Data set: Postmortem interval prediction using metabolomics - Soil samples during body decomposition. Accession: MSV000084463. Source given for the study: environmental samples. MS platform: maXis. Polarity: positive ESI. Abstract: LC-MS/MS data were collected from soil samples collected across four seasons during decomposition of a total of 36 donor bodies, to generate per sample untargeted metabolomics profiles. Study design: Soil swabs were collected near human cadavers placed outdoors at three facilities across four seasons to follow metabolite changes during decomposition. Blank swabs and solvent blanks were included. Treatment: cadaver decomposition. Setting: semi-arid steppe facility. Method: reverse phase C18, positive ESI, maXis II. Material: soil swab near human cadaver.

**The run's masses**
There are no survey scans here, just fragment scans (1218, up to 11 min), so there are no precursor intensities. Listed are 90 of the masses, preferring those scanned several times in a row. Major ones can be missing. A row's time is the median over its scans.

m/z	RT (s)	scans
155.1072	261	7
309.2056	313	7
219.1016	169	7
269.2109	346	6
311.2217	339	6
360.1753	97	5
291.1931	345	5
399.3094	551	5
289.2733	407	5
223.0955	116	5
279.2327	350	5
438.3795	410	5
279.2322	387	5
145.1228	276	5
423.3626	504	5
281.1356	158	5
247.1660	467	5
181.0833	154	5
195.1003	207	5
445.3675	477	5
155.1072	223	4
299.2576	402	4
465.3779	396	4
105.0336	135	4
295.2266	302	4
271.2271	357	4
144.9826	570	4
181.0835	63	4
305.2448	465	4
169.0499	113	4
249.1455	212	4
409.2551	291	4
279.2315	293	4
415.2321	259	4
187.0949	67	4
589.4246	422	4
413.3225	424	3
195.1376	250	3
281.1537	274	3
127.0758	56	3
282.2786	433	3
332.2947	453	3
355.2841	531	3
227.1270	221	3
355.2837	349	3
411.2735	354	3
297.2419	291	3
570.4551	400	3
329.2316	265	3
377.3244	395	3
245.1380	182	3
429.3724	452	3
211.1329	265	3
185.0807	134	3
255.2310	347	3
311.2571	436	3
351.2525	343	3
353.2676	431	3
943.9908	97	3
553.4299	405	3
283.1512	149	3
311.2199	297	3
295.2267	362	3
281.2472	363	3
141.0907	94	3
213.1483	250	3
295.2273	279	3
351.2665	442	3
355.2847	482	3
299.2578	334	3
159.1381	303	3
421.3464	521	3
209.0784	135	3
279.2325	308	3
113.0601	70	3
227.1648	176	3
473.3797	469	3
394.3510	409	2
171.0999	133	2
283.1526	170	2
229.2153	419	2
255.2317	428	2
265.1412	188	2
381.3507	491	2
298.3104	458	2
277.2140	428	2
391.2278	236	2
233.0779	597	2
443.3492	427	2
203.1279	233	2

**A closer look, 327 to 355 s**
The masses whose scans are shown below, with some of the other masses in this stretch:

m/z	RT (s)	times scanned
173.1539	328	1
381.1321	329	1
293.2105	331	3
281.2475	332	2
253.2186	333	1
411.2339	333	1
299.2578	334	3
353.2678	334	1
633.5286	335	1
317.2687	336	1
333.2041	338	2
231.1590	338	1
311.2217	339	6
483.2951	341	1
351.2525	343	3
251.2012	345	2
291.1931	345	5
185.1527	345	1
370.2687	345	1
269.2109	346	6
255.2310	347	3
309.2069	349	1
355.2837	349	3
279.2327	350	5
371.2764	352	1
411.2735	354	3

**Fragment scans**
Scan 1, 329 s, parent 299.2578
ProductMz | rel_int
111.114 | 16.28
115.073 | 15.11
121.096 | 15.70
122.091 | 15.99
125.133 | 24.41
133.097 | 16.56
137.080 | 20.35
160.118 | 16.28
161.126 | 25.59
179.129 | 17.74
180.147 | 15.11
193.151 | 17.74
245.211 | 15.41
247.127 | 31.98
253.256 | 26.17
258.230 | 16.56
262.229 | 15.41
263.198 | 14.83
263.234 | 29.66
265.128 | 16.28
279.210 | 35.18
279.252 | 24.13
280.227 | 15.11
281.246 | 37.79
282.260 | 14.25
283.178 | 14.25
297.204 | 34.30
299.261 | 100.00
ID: Ion formula C18H35O3+; adduct and structure open. Some main peaks are unassigned, so the spectrum may be mixed.

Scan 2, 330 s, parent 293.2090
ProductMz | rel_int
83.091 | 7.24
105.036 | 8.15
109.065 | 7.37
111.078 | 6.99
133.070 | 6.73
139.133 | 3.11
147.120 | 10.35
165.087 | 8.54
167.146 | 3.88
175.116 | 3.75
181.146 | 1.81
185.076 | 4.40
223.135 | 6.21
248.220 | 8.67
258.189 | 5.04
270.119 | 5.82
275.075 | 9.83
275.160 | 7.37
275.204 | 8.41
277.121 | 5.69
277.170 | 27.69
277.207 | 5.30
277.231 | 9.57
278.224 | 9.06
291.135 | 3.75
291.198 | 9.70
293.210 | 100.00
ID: Best ion formula, uncertain: C18H29O3+. This scan alone may not settle the call.

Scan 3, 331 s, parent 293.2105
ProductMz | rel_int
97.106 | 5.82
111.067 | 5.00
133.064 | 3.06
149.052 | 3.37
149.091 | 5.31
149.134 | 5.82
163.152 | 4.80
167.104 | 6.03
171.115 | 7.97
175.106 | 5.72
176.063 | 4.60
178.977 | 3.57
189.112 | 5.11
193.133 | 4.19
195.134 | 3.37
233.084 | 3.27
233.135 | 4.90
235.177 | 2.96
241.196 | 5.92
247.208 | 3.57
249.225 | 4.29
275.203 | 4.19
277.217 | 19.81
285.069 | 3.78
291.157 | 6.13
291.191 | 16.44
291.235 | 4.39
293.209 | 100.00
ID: Best ion formula, uncertain: C18H29O3+. This scan alone may not settle the call.

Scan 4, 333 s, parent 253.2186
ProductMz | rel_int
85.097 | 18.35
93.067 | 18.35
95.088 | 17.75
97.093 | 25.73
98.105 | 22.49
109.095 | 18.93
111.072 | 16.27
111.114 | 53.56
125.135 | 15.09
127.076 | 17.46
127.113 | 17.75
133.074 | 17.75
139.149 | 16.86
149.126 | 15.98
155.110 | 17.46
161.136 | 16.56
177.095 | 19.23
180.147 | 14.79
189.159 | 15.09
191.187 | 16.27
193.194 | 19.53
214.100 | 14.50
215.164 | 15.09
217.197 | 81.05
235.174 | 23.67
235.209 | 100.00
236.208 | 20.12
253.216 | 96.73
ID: Ion formula C16H29O2+; adduct and structure open. This scan alone may not settle the call. Some main peaks are unassigned, so the spectrum may be mixed.

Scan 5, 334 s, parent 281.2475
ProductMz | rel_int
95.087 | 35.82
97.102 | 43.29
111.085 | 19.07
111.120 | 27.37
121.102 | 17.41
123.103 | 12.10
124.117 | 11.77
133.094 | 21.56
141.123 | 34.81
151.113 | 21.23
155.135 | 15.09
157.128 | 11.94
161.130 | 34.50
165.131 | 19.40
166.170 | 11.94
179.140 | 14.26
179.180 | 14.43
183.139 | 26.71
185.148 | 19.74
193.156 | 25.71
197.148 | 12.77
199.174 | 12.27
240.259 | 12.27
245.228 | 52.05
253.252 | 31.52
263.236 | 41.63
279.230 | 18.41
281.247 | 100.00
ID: Ion formula C18H33O2+; adduct and structure open.

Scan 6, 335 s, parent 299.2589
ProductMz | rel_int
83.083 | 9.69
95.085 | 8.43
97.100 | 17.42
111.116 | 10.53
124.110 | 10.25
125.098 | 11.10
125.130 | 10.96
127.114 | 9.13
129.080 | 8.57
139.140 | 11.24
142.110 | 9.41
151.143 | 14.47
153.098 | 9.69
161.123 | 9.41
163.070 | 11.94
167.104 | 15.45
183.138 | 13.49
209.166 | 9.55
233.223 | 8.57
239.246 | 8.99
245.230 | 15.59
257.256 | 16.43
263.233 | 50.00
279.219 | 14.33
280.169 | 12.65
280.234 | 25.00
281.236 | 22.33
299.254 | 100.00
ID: Best ion formula, uncertain: C18H35O3+. This scan alone may not settle the call. Some main peaks are unassigned, so the spectrum may be mixed.

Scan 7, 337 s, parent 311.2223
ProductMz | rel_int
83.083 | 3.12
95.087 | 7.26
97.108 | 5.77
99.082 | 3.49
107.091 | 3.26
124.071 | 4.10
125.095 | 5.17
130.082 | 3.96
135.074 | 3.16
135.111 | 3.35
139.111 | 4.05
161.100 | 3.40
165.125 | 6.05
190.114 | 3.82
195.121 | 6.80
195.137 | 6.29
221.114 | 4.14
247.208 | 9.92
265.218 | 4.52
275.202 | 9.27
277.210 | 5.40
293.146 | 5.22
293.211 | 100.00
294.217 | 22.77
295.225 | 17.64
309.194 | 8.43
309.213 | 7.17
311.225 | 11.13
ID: Ion formula C18H31O4+; adduct and structure open. (p = 0.95).
Annotated peaks: m/z 95.087 C7H11+ | m/z 125.095 C8H13O+ | m/z 139.111 C9H15O+ | m/z 195.137 C12H19O2+ | m/z 247.208 C17H27O+ loss of CH2O2 + H2O | m/z 265.218 C17H29O2+ loss of CH2O2 | m/z 275.202 C18H27O2+ loss of 2 H2O | m/z 293.211 C18H29O3+ loss of H2O

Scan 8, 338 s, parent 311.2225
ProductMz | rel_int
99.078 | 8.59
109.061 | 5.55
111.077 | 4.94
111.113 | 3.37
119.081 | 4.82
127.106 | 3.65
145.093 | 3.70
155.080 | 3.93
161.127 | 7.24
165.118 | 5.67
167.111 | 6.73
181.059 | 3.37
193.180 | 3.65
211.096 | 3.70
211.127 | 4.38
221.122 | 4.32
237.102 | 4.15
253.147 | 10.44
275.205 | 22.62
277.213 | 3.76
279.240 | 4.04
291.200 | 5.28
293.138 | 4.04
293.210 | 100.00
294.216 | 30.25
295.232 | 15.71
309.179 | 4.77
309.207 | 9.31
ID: Likely formula C18H30O4 ([M+H]+, ion C18H31O4+). (p = 0.86).
Annotated peaks: m/z 293.210 C18H29O3+ loss of H2O

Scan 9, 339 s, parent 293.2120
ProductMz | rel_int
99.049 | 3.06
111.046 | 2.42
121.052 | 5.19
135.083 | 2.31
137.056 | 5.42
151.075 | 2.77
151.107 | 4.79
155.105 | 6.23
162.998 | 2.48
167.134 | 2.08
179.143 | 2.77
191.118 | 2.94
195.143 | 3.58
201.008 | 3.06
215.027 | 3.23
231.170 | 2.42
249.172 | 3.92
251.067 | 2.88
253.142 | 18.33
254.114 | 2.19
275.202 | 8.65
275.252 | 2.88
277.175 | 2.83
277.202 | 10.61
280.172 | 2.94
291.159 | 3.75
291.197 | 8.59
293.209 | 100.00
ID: Best ion formula, uncertain: C18H29O3+. This scan alone may not settle the call.

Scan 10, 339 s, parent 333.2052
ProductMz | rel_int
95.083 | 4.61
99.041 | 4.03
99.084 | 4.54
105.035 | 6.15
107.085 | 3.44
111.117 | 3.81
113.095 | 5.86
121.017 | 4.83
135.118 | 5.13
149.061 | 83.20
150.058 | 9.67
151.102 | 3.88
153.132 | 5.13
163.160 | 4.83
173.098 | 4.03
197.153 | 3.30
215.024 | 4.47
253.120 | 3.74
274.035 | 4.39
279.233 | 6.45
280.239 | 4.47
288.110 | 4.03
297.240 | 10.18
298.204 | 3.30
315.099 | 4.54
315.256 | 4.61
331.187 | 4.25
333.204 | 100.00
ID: Comes out with scan 8, and the two masses fit one molecule, C18H30O4, as [M+H]+ there and [M+Na]+ here. The ion is then C18H30NaO4+.
Annotated peaks: m/z 99.041 C3H8NaO2+ | m/z 105.035 C7H5O+ | m/z 111.117 C8H15+ | m/z 113.095 C7H13O+ | m/z 135.118 C10H15+ | m/z 149.061 C9H9O2+ | m/z 173.098 C12H13O+ | m/z 333.204 C18H30NaO4+ (precursor)

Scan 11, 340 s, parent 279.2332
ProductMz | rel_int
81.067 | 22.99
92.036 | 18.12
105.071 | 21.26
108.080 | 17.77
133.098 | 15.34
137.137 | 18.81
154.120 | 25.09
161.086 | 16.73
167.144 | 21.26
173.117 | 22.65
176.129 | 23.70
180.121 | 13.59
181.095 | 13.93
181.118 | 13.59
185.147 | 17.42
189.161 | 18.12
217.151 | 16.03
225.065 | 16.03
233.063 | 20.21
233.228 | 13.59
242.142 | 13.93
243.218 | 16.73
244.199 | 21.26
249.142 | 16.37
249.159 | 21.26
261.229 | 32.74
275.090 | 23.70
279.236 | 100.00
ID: Best ion formula, uncertain: C18H31O2+. This scan alone may not settle the call.

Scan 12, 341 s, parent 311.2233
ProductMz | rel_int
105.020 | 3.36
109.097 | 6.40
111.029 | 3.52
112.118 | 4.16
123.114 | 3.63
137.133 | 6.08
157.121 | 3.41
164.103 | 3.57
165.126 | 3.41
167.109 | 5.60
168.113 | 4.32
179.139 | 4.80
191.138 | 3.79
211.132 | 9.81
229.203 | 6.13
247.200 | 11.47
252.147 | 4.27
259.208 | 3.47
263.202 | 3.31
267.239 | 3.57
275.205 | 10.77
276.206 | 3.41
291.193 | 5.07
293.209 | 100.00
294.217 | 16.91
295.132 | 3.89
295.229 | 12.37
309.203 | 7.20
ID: Likely formula C18H30O4 ([M+H]+, ion C18H31O4+). (p = 0.82).
Annotated peaks: m/z 137.133 C10H17+ | m/z 211.132 C12H19O3+ | m/z 293.209 C18H29O3+ loss of H2O

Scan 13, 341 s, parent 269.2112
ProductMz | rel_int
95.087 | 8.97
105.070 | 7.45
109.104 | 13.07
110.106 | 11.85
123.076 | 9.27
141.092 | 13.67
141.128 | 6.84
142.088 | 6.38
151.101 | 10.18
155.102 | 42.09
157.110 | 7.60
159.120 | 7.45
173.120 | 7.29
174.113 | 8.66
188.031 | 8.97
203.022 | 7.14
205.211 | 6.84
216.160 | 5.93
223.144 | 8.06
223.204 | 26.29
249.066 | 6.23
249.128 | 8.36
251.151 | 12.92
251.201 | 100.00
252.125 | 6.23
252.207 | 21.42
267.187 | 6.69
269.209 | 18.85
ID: Best ion formula, uncertain: C16H29O3+. (p = 0.83).
Annotated peaks: m/z 105.070 C8H9+ | m/z 141.092 C8H13O2+ | m/z 141.128 C9H17O+ | m/z 223.204 C15H27O+ loss of CH2O2 | m/z 251.201 C16H27O2+ loss of H2O | m/z 269.209 C16H29O3+ (precursor)

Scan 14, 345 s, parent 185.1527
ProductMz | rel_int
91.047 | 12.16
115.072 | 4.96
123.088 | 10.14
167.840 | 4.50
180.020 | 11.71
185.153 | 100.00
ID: Best ion formula, uncertain: C11H21O2+.

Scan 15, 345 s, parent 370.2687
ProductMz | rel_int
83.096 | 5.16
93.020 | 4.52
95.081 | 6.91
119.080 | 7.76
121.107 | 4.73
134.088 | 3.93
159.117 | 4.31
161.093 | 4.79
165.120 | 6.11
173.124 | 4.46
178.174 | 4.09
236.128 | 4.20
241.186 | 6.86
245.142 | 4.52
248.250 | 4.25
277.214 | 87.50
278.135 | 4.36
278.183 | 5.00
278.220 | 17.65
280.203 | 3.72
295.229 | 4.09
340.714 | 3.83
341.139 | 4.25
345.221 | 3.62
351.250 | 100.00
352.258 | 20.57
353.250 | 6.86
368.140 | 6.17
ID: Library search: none. Candidate ion formulas, none certain: C19H36N3O4+ 0.59. The first would be C19H35N3O4 as [M+H]+. If C19H36N3O4+: fragments: 352.258 C19H34N3O3+, 295.229 C18H31O3+, 161.093 C6H13N2O3+, 159.117 C12H15+, 119.080 C4H11N2O2+, 93.020 C2H5O4+. Mass differences fit H2O to 352.258.

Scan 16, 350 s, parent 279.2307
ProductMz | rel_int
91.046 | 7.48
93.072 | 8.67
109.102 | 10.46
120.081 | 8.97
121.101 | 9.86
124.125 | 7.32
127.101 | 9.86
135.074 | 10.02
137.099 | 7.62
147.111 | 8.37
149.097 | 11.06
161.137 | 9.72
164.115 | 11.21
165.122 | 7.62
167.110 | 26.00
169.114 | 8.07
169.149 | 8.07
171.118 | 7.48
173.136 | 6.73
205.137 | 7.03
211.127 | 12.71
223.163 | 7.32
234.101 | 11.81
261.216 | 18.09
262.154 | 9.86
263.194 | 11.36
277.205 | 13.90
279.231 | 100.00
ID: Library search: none. No formula scored well. By mass alone: 109.102 C8H13+.

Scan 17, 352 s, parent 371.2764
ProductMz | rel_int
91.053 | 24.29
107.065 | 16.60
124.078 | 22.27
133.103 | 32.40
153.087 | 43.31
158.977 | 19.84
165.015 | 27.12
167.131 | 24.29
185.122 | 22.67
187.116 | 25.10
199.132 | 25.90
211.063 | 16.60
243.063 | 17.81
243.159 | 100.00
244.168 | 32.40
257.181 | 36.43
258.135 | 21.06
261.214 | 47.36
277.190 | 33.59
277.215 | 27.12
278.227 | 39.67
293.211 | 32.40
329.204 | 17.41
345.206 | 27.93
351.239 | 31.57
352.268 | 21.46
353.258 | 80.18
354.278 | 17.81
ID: Best ion formula, uncertain: C21H39O5+. This scan alone may not settle the call. Some main peaks are unassigned, so the spectrum may be mixed.

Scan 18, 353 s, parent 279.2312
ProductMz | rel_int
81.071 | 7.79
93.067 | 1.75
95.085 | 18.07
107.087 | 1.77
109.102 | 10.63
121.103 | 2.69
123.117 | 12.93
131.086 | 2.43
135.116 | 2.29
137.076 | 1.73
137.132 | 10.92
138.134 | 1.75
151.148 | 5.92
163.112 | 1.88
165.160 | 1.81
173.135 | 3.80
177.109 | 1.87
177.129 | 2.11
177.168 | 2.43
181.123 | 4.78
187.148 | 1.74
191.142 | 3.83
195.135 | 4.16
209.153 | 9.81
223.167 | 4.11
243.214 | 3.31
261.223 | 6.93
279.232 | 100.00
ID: Ion formula C18H31O2+; adduct and structure open. (p = 1.00). Likely class: Fatty Acyls.
Annotated peaks: m/z 81.071 C6H9+ | m/z 95.085 C7H11+ | m/z 107.087 C8H11+ | m/z 109.102 C8H13+ | m/z 121.103 C9H13+ | m/z 123.117 C9H15+ | m/z 131.086 C10H11+ | m/z 135.116 C10H15+ | m/z 137.132 C10H17+ | m/z 151.148 C11H19+ | m/z 163.112 C11H15O+ | m/z 177.129 C12H17O+ | m/z 181.123 C11H17O2+ loss of C7H14 | m/z 191.142 C13H19O+ loss of C5H12O | m/z 209.153 C13H21O2+ loss of C5H10 | m/z 223.167 C14H23O2+ loss of C4H8 | m/z 261.223 C18H29O+ loss of H2O | m/z 279.232 C18H31O2+ (precursor)

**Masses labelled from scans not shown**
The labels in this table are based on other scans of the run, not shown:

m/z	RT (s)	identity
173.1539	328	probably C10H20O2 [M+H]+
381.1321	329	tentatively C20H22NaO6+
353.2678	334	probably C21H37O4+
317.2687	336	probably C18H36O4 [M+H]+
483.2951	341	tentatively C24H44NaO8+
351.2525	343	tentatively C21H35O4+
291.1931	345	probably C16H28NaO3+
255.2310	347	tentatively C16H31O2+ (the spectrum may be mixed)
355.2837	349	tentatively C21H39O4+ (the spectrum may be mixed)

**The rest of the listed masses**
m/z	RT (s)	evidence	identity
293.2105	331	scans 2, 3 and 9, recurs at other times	tentatively C18H29O3+ (perhaps background, or a peak's tail)
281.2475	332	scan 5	probably C18H33O2+
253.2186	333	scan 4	probably C16H29O2+ (the spectrum may be mixed)
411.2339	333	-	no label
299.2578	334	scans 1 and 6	probably C18H35O3+ (the spectrum may be mixed)
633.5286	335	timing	probably [2M+H]+ of the molecule that gives 317.2687 (C18H36O4)
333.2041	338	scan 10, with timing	probably [M+Na]+ of the molecule that gives 311.2217 (C18H30O4)
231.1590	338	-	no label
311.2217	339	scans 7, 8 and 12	probably C18H30O4 [M+H]+
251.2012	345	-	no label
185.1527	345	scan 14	tentatively C11H21O2+
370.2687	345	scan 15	no label
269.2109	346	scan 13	tentatively C16H29O3+
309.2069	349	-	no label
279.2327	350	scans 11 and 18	tentatively C18H31O2+
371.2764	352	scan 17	tentatively C21H39O5+ (the spectrum may be mixed)
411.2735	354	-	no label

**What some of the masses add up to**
- At 336 s, 2 masses probably come from one molecule, C18H36O4: 317.2687 [M+H]+ and 633.5286 [2M+H]+.
- At 339 s, 2 masses probably come from one molecule, C18H30O4: 311.2217 [M+H]+ and 333.2041 [M+Na]+.